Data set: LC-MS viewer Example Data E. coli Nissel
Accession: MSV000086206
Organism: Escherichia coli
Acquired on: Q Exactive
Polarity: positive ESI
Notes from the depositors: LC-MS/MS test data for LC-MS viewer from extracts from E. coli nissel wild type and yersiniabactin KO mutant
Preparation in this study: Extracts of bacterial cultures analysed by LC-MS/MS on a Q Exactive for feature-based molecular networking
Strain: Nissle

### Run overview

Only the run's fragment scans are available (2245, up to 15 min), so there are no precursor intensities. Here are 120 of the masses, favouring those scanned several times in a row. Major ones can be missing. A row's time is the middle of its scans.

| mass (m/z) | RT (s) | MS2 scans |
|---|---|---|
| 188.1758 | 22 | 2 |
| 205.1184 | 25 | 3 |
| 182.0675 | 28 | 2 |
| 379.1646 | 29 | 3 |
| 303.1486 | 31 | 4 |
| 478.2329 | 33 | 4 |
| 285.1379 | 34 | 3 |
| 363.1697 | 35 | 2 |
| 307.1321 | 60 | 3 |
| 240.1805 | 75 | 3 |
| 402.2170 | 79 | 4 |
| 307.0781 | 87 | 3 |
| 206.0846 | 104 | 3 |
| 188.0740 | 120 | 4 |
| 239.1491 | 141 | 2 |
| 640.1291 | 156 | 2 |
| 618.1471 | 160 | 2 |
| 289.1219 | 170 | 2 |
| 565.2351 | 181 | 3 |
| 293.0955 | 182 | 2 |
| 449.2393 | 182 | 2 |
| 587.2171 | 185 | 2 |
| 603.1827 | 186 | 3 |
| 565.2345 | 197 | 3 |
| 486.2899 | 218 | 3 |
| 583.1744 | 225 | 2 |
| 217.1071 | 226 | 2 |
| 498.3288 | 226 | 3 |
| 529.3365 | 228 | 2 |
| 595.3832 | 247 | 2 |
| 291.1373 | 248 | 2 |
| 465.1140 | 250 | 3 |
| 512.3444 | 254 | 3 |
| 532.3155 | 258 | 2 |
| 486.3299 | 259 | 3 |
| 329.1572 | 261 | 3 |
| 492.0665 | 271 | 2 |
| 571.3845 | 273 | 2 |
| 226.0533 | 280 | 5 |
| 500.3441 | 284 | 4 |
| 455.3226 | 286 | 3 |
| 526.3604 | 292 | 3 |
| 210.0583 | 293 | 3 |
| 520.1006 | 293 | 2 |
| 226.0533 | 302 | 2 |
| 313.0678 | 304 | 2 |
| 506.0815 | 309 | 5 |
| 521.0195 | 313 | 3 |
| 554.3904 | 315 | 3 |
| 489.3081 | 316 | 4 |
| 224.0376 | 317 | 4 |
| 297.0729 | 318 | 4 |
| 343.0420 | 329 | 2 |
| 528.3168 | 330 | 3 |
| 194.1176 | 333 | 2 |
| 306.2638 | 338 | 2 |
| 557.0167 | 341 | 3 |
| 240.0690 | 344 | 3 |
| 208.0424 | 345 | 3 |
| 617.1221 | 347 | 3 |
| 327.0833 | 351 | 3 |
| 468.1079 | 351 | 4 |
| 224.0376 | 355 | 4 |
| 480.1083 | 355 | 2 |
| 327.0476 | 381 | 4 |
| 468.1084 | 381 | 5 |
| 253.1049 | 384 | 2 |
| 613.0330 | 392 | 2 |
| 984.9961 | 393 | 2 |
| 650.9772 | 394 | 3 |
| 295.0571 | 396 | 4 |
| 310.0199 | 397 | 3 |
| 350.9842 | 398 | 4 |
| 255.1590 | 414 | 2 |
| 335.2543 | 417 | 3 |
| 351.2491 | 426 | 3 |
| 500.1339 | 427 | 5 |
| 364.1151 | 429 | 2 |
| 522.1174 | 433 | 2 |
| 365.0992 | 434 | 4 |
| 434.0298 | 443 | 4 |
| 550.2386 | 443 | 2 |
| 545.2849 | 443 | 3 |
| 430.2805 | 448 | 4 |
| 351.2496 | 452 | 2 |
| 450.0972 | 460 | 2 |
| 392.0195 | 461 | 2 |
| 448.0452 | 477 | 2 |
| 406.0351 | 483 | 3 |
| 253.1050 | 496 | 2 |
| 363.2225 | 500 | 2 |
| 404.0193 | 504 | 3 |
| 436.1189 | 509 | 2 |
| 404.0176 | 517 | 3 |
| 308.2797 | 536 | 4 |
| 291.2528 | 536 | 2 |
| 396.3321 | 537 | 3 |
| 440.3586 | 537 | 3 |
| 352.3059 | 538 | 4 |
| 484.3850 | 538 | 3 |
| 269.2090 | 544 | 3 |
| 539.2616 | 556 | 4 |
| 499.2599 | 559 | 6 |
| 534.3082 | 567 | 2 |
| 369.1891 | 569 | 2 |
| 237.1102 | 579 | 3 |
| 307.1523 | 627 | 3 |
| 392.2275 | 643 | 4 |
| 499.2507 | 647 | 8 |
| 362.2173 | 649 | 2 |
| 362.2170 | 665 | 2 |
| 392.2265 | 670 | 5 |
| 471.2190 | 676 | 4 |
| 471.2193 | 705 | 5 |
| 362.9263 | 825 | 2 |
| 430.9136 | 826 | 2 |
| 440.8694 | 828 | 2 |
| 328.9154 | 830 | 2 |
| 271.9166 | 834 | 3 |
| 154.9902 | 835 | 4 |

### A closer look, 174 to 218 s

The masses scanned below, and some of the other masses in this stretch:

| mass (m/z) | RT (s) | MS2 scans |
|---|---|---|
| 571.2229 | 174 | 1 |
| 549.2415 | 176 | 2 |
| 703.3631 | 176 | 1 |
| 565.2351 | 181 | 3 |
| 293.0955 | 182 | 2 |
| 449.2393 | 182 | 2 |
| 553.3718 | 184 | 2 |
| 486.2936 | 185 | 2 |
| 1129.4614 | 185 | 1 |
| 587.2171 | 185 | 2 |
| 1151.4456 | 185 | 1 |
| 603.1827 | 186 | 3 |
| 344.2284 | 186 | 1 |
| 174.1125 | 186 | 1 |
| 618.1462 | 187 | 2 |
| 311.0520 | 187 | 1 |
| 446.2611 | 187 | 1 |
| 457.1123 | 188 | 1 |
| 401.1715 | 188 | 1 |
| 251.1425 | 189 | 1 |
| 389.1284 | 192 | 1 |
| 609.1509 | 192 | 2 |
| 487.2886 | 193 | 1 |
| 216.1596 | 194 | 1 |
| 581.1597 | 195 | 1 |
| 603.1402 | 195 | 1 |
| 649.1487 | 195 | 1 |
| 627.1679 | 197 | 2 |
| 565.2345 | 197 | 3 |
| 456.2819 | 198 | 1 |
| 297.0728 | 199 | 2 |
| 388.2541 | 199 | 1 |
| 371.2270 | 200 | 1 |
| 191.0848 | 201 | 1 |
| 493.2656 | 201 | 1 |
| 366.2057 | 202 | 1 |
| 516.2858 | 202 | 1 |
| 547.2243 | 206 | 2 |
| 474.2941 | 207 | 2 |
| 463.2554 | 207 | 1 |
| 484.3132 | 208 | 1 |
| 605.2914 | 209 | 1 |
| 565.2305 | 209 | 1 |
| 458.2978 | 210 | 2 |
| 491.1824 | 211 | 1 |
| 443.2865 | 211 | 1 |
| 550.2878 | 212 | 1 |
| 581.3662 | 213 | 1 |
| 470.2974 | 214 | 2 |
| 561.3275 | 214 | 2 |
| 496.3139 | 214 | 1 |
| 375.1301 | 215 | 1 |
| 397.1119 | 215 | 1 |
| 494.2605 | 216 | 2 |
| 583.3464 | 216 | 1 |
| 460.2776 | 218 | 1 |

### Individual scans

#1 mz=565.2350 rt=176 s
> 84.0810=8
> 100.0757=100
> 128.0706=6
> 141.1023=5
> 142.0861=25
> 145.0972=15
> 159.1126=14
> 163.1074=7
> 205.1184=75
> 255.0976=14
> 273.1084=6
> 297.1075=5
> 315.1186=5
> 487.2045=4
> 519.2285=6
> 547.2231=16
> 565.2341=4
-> Neutral formula C22H36N4O13 ([M+H]+); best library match Aerobactin, SMILES CC(=O)N(O)CCCCC(NC(=O)CC(O)(CC(=O)NC(CCCCN(O)C(C)=O)C(=O)O)C(=O)O)C(=O)O.
Peaks: 565.2341 C22H37N4O13+ (precursor); 547.2231 C22H35N4O12+ (loss of H2O); 519.2285 C21H35N4O11+ (loss of CH2O2); 487.2045 C20H31N4O10+ (loss of C2H6O3); 315.1186 C13H19N2O7+; 297.1075 C13H17N2O6+; 273.1084 C11H17N2O6+; 255.0976 C11H15N2O5+; 205.1184 C8H17N2O4+ (*NC(CCCCN(O)C(C)=O)C(=O)O); 163.1074 C6H15N2O3+; 159.1126 C7H15N2O2+; 145.0972 C6H13N2O2+; 142.0861 C7H12NO2+; 141.1023 C7H13N2O+; 128.0706 C6H10NO2+; 100.0757 C5H10NO+; 84.0810 C5H10N+

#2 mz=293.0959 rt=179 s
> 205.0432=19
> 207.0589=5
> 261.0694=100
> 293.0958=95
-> Ion formula probably C14H17N2O3S+.
Peaks: 293.0958 C14H17N2O3S+ (precursor); 261.0694 C13H13N2O2S+ (loss of CH4O); 207.0589 C10H11N2OS+ (loss of C4H6O2); 205.0432 C10H9N2OS+ (loss of C4H8O2)
Possible structures for C14H16N2O3S [M+H]+ (probability): COC(=O)C(C)Sc1nccn1-c1cccc(OC)c1 0.25; COC(=O)C(C)Sc1nccn1-c1ccc(OC)cc1 0.04; none of these 0.71

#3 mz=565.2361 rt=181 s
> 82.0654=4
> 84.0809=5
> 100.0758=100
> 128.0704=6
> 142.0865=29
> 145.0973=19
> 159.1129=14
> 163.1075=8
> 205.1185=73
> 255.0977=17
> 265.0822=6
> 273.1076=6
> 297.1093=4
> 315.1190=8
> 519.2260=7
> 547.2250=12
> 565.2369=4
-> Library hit: Aerobactin; C22H36N4O13; [M+H]+; CC(=O)N(O)CCCCC(NC(=O)CC(O)(CC(=O)NC(CCCCN(O)C(C)=O)C(=O)O)C(=O)O)C(=O)O.
Peaks: 565.2369 C22H37N4O13+ (precursor); 547.2250 C22H35N4O12+ (loss of H2O); 315.1190 C13H19N2O7+; 297.1093 C13H17N2O6+; 273.1076 C11H17N2O6+; 265.0822 C12H13N2O5+; 255.0977 C11H15N2O5+; 205.1185 C8H17N2O4+ (*NC(CCCCN(O)C(C)=O)C(=O)O); 163.1075 C6H15N2O3+; 159.1129 C7H15N2O2+; 145.0973 C6H13N2O2+; 142.0865 C7H12NO2+; 128.0704 C6H10NO2+; 100.0758 C5H10NO+; 84.0809 C5H10N+; 82.0654 C5H8N+

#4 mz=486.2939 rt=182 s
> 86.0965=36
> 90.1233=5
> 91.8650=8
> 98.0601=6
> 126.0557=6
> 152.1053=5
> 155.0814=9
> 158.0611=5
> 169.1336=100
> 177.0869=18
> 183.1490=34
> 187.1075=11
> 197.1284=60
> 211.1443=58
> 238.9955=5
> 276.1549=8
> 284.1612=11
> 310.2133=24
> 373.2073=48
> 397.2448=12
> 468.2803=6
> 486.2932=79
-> Ion C22H40N5O7+, likely [M+H]+ of C22H39N5O7; structure open.
Peaks: 486.2932 C22H40N5O7+ (precursor); 468.2803 C22H38N5O6+ (loss of H2O); 397.2448 C19H33N4O5+ (loss of C3H7NO2); 373.2073 C16H29N4O6+; 310.2133 C16H28N3O3+; 284.1612 C13H22N3O4+; 276.1549 C11H22N3O5+; 211.1443 C11H19N2O2+; 197.1284 C10H17N2O2+; 187.1075 C8H15N2O3+; 183.1490 C10H19N2O+; 177.0869 C6H13N2O4+; 169.1336 C9H17N2O+; 155.0814 C7H11N2O2+; 126.0557 C6H8NO2+; 98.0601 C5H8NO+; 86.0965 C5H12N+

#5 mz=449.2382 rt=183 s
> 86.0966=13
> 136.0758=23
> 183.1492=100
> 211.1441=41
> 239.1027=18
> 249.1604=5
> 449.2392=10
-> Ion C22H33N4O6+, likely [M+H]+ of C22H32N4O6; structure open. Class: Polypeptides.
Peaks: 449.2392 C22H33N4O6+ (precursor); 249.1604 C14H21N2O2+; 239.1027 C11H15N2O4+; 211.1441 C11H19N2O2+; 183.1492 C10H19N2O+; 136.0758 C8H10NO+; 86.0966 C5H12N+
Possible structures for C22H32N4O6 [M+H]+ (probability): CC(C)CC(NC(=O)C1CCCN1)C(=O)NC(Cc1ccc(O)cc1)C(=O)NCC(=O)O (in silico) 0.09; CCC(C)C(NC(=O)C1CCCN1)C(=O)NC(Cc1ccc(O)cc1)C(=O)NCC(=O)O (in silico) 0.06; none of these 0.85

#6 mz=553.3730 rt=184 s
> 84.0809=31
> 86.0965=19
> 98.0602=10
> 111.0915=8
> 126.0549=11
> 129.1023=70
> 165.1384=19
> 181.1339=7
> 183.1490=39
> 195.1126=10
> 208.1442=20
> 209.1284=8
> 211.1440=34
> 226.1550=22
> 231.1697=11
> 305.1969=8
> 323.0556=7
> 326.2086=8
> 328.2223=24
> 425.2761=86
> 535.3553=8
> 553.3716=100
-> Ion C27H49N6O6+, likely [M+H]+ of C27H48N6O6; structure open. Class: Polypeptides.
Peaks: 553.3716 C27H49N6O6+ (precursor); 425.2761 C21H37N4O5+; 328.2223 C16H30N3O4+; 231.1697 C11H23N2O3+; 226.1550 C11H20N3O2+; 211.1440 C11H19N2O2+; 209.1284 C11H17N2O2+; 208.1442 C11H18N3O+; 195.1126 C10H15N2O2+; 183.1490 C10H19N2O+; 181.1339 C10H17N2O+; 165.1384 C10H17N2+; 129.1023 C6H13N2O+; 126.0549 C6H8NO2+; 111.0915 C6H11N2+; 98.0602 C5H8NO+; 86.0965 C5H12N+; 84.0809 C5H10N+
Possible structures for C27H48N6O6 [M+H]+ (probability): CC(C)CC(NC(=O)C1CCCN1C(=O)C1CCCN1C(=O)C(N)CCCCN)C(=O)NC(C(=O)O)C(C)C (in silico) 0.10; CCC(C)C(NC(=O)C1CCCN1C(=O)C1CCCN1C(=O)C(N)CCCCN)C(=O)NC(C(=O)O)C(C)C (in silico) 0.04; none of these 0.86

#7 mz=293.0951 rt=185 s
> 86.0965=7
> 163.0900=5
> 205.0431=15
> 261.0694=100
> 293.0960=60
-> Ion formula probably C14H17N2O3S+.
Peaks: 293.0960 C14H17N2O3S+ (precursor); 261.0694 C13H13N2O2S+ (loss of CH4O); 205.0431 C10H9N2OS+ (loss of C4H8O2); 86.0965 C5H12N+
Possible structures for C14H16N2O3S [M+H]+ (probability): COC(=O)C(C)Sc1nccn1-c1cccc(OC)c1 0.25; COC(=O)C(C)Sc1nccn1-c1ccc(OC)cc1 0.04; none of these 0.71

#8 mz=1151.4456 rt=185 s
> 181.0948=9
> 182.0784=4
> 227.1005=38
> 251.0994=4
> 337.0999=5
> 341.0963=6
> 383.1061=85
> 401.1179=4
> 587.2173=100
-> Elutes with scan 1, and the two masses fit one molecule, C22H36N4O13, as [M+H]+ there and [2M+Na]+ here. The ion is then C44H72N8NaO26+.

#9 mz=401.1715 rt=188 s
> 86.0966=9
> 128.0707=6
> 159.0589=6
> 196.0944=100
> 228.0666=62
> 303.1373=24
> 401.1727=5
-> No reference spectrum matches. Formula candidates: C16H30N2NaO6S+ 0.22. Fragments with one fitting formula: 128.0707 C6H10NO2+, 86.0966 C5H12N+.

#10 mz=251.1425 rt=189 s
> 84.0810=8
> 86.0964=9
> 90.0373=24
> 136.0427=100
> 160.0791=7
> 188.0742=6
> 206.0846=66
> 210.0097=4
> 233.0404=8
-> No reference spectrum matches. Formula candidates: C10H23N2O3S+ 0.75. If right, neutral C10H22N2O3S, [M+H]+. Under C10H23N2O3S+: fragment formulas: 206.0846 C8H16NO3S+, 188.0742 C8H14NO2S+, 160.0791 C7H14NOS+, 136.0427 C4H10NO2S+, 90.0373 C3H8NS+, 86.0964 C5H12N+, 84.0810 C5H10N+. Neutral losses: C2H7N to 206.0846.

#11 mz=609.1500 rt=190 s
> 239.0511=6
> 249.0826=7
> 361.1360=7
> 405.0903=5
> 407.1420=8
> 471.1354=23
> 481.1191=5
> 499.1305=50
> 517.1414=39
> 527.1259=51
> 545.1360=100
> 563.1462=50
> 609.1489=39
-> C23H23F2N8O10+ fits the precursor's mass; [M+H]+ of C23H22F2N8O10. Structure not assigned.
Peaks: 609.1489 C23H23F2N8O10+ (precursor); 563.1462 C22H21F2N8O8+ (loss of CH2O2); 527.1259 C21H19N8O9+ (loss of C2H4F2O); 517.1414 C20H21N8O9+ (loss of C3H2F2O); 481.1191 C21H15F2N8O4+

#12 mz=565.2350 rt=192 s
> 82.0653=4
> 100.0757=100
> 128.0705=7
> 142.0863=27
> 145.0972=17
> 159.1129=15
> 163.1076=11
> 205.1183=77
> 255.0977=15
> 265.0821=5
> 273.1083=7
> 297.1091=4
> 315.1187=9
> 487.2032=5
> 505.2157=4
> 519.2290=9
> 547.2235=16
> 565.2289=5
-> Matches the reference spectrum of Aerobactin. Formula C22H36N4O13, ion [M+H]+, structure CC(=O)N(O)CCCCC(NC(=O)CC(O)(CC(=O)NC(CCCCN(O)C(C)=O)C(=O)O)C(=O)O)C(=O)O.
Peaks: 565.2289 C22H37N4O13+ (precursor); 547.2235 C22H35N4O12+ (loss of H2O); 519.2290 C21H35N4O11+ (loss of CH2O2); 487.2032 C20H31N4O10+ (loss of C2H6O3); 315.1187 C13H19N2O7+; 297.1091 C13H17N2O6+; 273.1083 C11H17N2O6+; 265.0821 C12H13N2O5+; 255.0977 C11H15N2O5+; 205.1183 C8H17N2O4+ (*NC(CCCCN(O)C(C)=O)C(=O)O); 163.1076 C6H15N2O3+; 159.1129 C7H15N2O2+; 145.0972 C6H13N2O2+; 142.0863 C7H12NO2+; 128.0705 C6H10NO2+; 100.0757 C5H10NO+; 82.0653 C5H8N+

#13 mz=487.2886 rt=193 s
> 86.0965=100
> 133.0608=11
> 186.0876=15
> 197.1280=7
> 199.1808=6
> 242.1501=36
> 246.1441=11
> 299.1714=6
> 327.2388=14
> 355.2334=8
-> Ion C21H39N6O7+, likely [M+H]+ of C21H38N6O7; structure open. Class: Polypeptides.
Peaks: 355.2334 C17H31N4O4+; 327.2388 C16H31N4O3+; 299.1714 C13H23N4O4+; 246.1441 C10H20N3O4+; 242.1501 C11H20N3O3+; 199.1808 C11H23N2O+; 197.1280 C10H17N2O2+; 186.0876 C7H12N3O3+; 133.0608 C4H9N2O3+; 86.0965 C5H12N+

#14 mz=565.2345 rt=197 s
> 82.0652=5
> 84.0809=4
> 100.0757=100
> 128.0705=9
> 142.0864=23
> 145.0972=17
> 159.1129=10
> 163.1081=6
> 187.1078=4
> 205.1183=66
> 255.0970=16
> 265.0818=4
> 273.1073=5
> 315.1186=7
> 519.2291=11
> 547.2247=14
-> [M+H]+ of Aerobactin (C22H36N4O13); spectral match. CC(=O)N(O)CCCCC(NC(=O)CC(O)(CC(=O)NC(CCCCN(O)C(C)=O)C(=O)O)C(=O)O)C(=O)O.
Peaks: 547.2247 C22H35N4O12+ (loss of H2O); 519.2291 C21H35N4O11+ (loss of CH2O2); 315.1186 C13H19N2O7+; 273.1073 C11H17N2O6+; 265.0818 C12H13N2O5+; 255.0970 C11H15N2O5+; 205.1183 C8H17N2O4+ (*NC(CCCCN(O)C(C)=O)C(=O)O); 187.1078 C8H15N2O3+; 163.1081 C6H15N2O3+; 159.1129 C7H15N2O2+; 145.0972 C6H13N2O2+; 142.0864 C7H12NO2+; 128.0705 C6H10NO2+; 100.0757 C5H10NO+; 84.0809 C5H10N+; 82.0652 C5H8N+

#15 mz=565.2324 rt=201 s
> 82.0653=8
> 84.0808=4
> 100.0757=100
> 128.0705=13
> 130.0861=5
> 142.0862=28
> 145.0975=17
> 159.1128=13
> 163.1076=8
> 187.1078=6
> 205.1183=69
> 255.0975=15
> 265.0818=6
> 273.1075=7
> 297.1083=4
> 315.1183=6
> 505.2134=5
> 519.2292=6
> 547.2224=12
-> Best structure, with high confidence: Aerobactin, CC(=O)N(O)CCCCC(NC(=O)CC(O)(CC(=O)NC(CCCCN(O)C(C)=O)C(=O)O)C(=O)O)C(=O)O (C22H36N4O13, [M+H]+). Class: Carboxylic acids and derivatives.
Peaks: 519.2292 C21H35N4O11+ (loss of CH2O2); 505.2134 C20H33N4O11+ (loss of C2H4O2); 315.1183 C13H19N2O7+; 297.1083 C13H17N2O6+; 273.1075 C11H17N2O6+; 265.0818 C12H13N2O5+; 255.0975 C11H15N2O5+; 205.1183 C8H17N2O4+ (*NC(CCCCN(O)C(C)=O)C(=O)O); 187.1078 C8H15N2O3+; 163.1076 C6H15N2O3+; 159.1128 C7H15N2O2+; 145.0975 C6H13N2O2+; 142.0862 C7H12NO2+; 130.0861 C6H12NO2+ (*CCCCN(O)C(C)=O); 128.0705 C6H10NO2+; 100.0757 C5H10NO+; 84.0808 C5H10N+; 82.0653 C5H8N+
Possible structures for C22H36N4O13 [M+H]+ (probability): Aerobactin, CC(=O)N(O)CCCCC(NC(=O)CC(O)(CC(=O)NC(CCCCN(O)C(C)=O)C(=O)O)C(=O)O)C(=O)O 1.00; none of these 0.00

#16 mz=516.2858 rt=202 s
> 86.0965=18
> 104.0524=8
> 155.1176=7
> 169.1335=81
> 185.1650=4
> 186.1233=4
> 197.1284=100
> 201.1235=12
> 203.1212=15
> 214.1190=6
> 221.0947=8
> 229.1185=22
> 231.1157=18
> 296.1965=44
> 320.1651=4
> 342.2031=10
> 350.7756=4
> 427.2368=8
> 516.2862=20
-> Ion C23H42N5O6S+, likely [M+H]+ of C23H41N5O6S; structure open.
Peaks: 516.2862 C23H42N5O6S+ (precursor); 427.2368 C20H35N4O4S+ (loss of C3H7NO2); 342.2031 C16H28N3O5+; 296.1965 C15H26N3O3+; 231.1157 C10H19N2O2S+; 229.1185 C10H17N2O4+; 214.1190 C9H16N3O3+; 203.1212 C9H19N2OS+; 201.1235 C9H17N2O3+; 197.1284 C10H17N2O2+; 186.1233 C8H16N3O2+; 185.1650 C10H21N2O+; 169.1335 C9H17N2O+; 155.1176 C8H15N2O+; 104.0524 C4H10NS+; 86.0965 C5H12N+

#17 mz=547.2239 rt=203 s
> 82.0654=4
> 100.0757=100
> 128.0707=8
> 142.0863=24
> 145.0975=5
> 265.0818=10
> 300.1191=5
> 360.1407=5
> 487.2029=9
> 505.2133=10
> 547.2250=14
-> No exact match. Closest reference: Aerobactin, CC(=O)N(O)CCCCC(NC(=O)CC(O)(CC(=O)NC(CCCCN(O)C(C)=O)C(=O)O)C(=O)O)C(=O)O ([M+H]+ 565.2352), shifted by -18.0106 (-H2O). That gives C22H35N4O12+. The formula is firmer than the structure.
Peaks: 547.2250 C22H35N4O12+ (precursor); 505.2133 C20H33N4O11+ (loss of C2H2O); 487.2029 C20H31N4O10+ (loss of C2H4O2); 360.1407 C14H22N3O8+; 300.1191 C12H18N3O6+; 265.0818 C12H13N2O5+; 145.0975 C6H13N2O2+; 142.0863 C7H12NO2+; 128.0707 C6H10NO2+; 100.0757 C5H10NO+; 82.0654 C5H8N+

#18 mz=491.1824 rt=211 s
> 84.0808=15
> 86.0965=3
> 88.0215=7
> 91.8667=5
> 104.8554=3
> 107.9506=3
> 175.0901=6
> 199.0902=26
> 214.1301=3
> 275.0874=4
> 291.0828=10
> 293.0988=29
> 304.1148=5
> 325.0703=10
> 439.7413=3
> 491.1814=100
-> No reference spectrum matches. No confident formula. Fragments with one fitting formula: 86.0965 C5H12N+, 84.0808 C5H10N+. Often a marker: 84.0808 (lysine or pipecolate immonium); isomers are possible.

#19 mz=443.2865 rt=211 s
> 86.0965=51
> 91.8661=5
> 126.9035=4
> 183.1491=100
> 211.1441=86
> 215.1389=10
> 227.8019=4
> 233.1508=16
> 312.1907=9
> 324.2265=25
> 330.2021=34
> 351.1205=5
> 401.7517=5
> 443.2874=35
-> Ion C21H39N4O6+, likely [M+H]+ of C21H38N4O6; structure open.
Peaks: 443.2874 C21H39N4O6+ (precursor); 330.2021 C15H28N3O5+; 312.1907 C15H26N3O4+; 215.1389 C10H19N2O3+; 211.1441 C11H19N2O2+; 183.1491 C10H19N2O+; 86.0965 C5H12N+
Possible structures for C21H38N4O6 [M+H]+ (probability): CCC(C)C(N)C(=O)N1CCCC1C(=O)NC(C(=O)NC(C(=O)O)C(C)O)C(C)CC (in silico) 0.06; CCC(C)C(N)C(=O)N1CCCC1C(=O)NC(CC(C)C)C(=O)NC(C(=O)O)C(C)O (in silico) 0.04; none of these 0.90

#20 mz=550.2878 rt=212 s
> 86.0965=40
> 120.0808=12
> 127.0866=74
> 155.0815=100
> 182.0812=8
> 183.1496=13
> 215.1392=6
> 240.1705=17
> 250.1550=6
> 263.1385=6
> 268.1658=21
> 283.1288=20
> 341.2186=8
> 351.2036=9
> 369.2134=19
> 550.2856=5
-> Ion C26H40N5O8+, likely [M+H]+ of C26H39N5O8; structure open.
Peaks: 550.2856 C26H40N5O8+ (precursor); 369.2134 C17H29N4O5+; 351.2036 C17H27N4O4+; 341.2186 C16H29N4O4+; 283.1288 C13H19N2O5+; 268.1658 C13H22N3O3+; 263.1385 C14H19N2O3+; 250.1550 C13H20N3O2+; 240.1705 C12H22N3O2+; 215.1392 C10H19N2O3+; 183.1496 C10H19N2O+; 182.0812 C9H12NO3+; 155.0815 C7H11N2O2+; 127.0866 C6H11N2O+; 120.0808 C8H10N+; 86.0965 C5H12N+

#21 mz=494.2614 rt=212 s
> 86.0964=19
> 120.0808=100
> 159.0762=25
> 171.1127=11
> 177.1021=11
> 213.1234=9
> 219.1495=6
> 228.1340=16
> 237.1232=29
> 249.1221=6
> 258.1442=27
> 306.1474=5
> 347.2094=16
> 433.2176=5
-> Ion C23H36N5O7+, likely [M+H]+ of C23H35N5O7; structure open. Class: Polypeptides.
Peaks: 258.1442 C11H20N3O4+; 237.1232 C12H17N2O3+; 228.1340 C10H18N3O3+; 219.1495 C13H19N2O+; 213.1234 C10H17N2O3+; 177.1021 C10H13N2O+; 171.1127 C8H15N2O2+; 159.0762 C6H11N2O3+; 120.0808 C8H10N+; 86.0964 C5H12N+

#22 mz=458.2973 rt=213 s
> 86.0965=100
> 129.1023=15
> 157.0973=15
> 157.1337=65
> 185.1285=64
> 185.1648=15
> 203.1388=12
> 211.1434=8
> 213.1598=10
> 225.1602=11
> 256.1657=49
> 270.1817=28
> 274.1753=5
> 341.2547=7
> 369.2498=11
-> Ion C21H40N5O6+, likely [M+H]+ of C21H39N5O6; structure open.
Peaks: 369.2498 C18H33N4O4+ (loss of C3H7NO2); 341.2547 C17H33N4O3+; 274.1753 C12H24N3O4+; 270.1817 C13H24N3O3+; 256.1657 C12H22N3O3+; 225.1602 C12H21N2O2+; 213.1598 C11H21N2O2+; 211.1434 C11H19N2O2+; 203.1388 C9H19N2O3+; 185.1648 C10H21N2O+; 185.1285 C9H17N2O2+; 157.1337 C8H17N2O+; 157.0973 C7H13N2O2+; 129.1023 C6H13N2O+; 86.0965 C5H12N+

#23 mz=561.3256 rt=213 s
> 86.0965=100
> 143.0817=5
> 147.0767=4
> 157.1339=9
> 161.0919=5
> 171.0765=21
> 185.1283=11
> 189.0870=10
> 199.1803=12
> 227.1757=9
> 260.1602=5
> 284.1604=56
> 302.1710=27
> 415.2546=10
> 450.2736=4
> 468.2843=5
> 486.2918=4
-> Ion C24H45N6O9+, likely [M+H]+ of C24H44N6O9; structure open.
Peaks: 486.2918 C22H40N5O7+ (loss of C2H5NO2); 415.2546 C19H35N4O6+; 302.1710 C13H24N3O5+; 284.1604 C13H22N3O4+; 260.1602 C11H22N3O4+; 227.1757 C12H23N2O2+; 199.1803 C11H23N2O+; 189.0870 C7H13N2O4+; 185.1283 C9H17N2O2+; 171.0765 C7H11N2O3+; 161.0919 C6H13N2O3+; 157.1339 C8H17N2O+; 147.0767 C5H11N2O3+; 143.0817 C6H11N2O2+; 86.0965 C5H12N+

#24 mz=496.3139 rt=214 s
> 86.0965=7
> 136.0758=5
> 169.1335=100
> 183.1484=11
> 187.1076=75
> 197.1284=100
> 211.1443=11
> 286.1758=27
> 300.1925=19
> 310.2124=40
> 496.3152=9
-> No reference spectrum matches. Formula candidates: C24H42N5O6+ 0.12. Fragments with one fitting formula: 169.1335 C9H17N2O+, 86.0965 C5H12N+.

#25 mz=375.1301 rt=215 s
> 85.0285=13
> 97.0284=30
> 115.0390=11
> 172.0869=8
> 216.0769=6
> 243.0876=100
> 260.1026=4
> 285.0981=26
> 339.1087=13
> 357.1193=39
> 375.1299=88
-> Ion C17H19N4O6+, likely [M+H]+ of C17H18N4O6; structure open.
Peaks: 375.1299 C17H19N4O6+ (precursor); 357.1193 C17H17N4O5+ (loss of H2O); 339.1087 C17H15N4O4+ (loss of 2 H2O); 285.0981 C14H13N4O3+ (loss of C3H6O3); 260.1026 C13H14N3O3+; 243.0876 C12H11N4O2+; 216.0769 C11H10N3O2+; 172.0869 C10H10N3+; 115.0390 C5H7O3+; 97.0284 C5H5O2+; 85.0285 C4H5O2+

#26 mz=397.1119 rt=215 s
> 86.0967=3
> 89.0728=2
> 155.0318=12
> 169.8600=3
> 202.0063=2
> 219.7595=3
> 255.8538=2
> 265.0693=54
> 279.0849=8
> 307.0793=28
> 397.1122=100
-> Appears at about the same time as scan 25, and the two masses fit one molecule, C17H18N4O6, as [M+H]+ there and [M+Na]+ here. The ion is then C17H18N4NaO6+.
Peaks: 397.1122 C17H18N4NaO6+ (precursor); 307.0793 C14H12N4NaO3+ (loss of C3H6O3); 265.0693 C12H10N4NaO2+; 202.0063 C3H5N3NaO6+; 155.0318 C5H8NaO4+; 86.0967 C5H12N+
Possible structures for C17H18N4O6 [M+Na]+ (probability): Cc1cc2nc3c(=O)[nH]c(=O)nc-3n(CC(O)C(O)C(=O)CO)c2cc1C 0.23; none of these 0.77

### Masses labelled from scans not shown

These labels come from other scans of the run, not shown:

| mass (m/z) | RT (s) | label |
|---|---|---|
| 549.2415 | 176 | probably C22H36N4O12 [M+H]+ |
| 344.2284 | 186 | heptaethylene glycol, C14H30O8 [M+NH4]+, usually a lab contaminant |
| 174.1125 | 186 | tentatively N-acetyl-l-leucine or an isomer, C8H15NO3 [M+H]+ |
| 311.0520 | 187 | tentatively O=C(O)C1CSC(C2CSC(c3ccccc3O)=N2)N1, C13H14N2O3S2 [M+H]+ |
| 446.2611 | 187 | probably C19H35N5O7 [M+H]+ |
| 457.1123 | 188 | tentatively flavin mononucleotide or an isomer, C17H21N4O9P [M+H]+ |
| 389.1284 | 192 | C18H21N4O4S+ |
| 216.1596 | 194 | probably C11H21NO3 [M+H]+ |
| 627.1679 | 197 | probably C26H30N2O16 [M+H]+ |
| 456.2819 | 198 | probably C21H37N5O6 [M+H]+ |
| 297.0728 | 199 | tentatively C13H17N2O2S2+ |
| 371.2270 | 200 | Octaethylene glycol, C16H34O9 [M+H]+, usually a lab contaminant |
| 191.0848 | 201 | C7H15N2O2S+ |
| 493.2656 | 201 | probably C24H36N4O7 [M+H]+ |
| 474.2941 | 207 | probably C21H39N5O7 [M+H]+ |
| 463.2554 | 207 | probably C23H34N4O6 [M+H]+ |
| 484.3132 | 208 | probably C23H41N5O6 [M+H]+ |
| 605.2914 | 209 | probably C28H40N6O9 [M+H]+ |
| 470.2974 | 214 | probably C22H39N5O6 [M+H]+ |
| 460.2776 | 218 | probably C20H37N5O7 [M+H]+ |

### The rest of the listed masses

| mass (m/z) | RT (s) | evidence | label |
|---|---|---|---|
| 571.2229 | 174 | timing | probably [M+Na]+ of the molecule that gives 549.2415 (C22H36N4O12) |
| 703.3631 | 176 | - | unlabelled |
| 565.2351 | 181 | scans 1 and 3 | putatively Aerobactin, C22H36N4O13 [M+H]+ |
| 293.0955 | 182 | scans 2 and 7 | tentatively C14H17N2O3S+ |
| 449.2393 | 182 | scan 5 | probably C22H32N4O6 [M+H]+ |
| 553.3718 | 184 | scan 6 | probably C27H48N6O6 [M+H]+ |
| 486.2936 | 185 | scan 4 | probably C22H39N5O7 [M+H]+ |
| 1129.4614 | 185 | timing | probably [2M+H]+ of the molecule that gives 565.2351 (putatively Aerobactin) |
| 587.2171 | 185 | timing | probably [M+Na]+ of the molecule that gives 565.2351 (putatively Aerobactin) |
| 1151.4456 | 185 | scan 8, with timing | probably [2M+Na]+ of the molecule that gives 565.2351 (putatively Aerobactin) |
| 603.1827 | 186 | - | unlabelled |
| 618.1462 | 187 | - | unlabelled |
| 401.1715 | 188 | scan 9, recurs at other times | unlabelled (perhaps background, or a peak's tail) |
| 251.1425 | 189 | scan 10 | unlabelled |
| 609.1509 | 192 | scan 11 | probably C23H22F2N8O10 [M+H]+ |
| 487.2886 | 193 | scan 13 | probably C21H38N6O7 [M+H]+ |
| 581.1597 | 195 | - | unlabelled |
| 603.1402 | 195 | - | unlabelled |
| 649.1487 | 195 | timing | probably [M+Na]+ of the molecule that gives 627.1679 (C26H30N2O16) |
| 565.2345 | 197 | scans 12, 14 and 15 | putatively Aerobactin, C22H36N4O13 [M+H]+ |
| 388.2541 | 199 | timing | probably [M+NH4]+ of the molecule that gives 371.2270 (Octaethylene glycol), usually a lab contaminant |
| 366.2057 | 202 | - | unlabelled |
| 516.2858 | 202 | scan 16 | probably C23H41N5O6S [M+H]+ |
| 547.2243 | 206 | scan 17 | C22H35N4O12+ |
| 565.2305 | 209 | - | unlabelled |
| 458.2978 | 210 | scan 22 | probably C21H39N5O6 [M+H]+ |
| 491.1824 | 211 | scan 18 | unlabelled |
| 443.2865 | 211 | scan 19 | probably C21H38N4O6 [M+H]+ |
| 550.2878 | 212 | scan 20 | probably C26H39N5O8 [M+H]+ |
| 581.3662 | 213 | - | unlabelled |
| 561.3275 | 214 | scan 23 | probably C24H44N6O9 [M+H]+ |
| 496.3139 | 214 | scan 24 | unlabelled |
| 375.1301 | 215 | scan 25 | probably C17H18N4O6 [M+H]+ |
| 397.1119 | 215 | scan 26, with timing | probably [M+Na]+ of the molecule that gives 375.1301 (C17H18N4O6) |
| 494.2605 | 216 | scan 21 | probably C23H35N5O7 [M+H]+ |
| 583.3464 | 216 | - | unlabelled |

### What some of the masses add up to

- At 176 s, 2 masses probably come from one molecule, C22H36N4O12: 549.2415 [M+H]+ and 571.2229 [M+Na]+.
- At 181 s, 4 masses probably come from one molecule, putatively Aerobactin (C22H36N4O13): 565.2351 [M+H]+, 587.2171 [M+Na]+, 1129.4614 [2M+H]+ and 1151.4456 [2M+Na]+.
- At 197 s, 2 masses probably come from one molecule, C26H30N2O16: 627.1679 [M+H]+ and 649.1487 [M+Na]+.
- At 200 s, 2 masses probably come from one molecule, Octaethylene glycol (C16H34O9), usually a lab contaminant: 371.2270 [M+H]+ and 388.2541 [M+NH4]+.
- At 215 s, 2 masses probably come from one molecule, C17H18N4O6: 375.1301 [M+H]+ and 397.1119 [M+Na]+.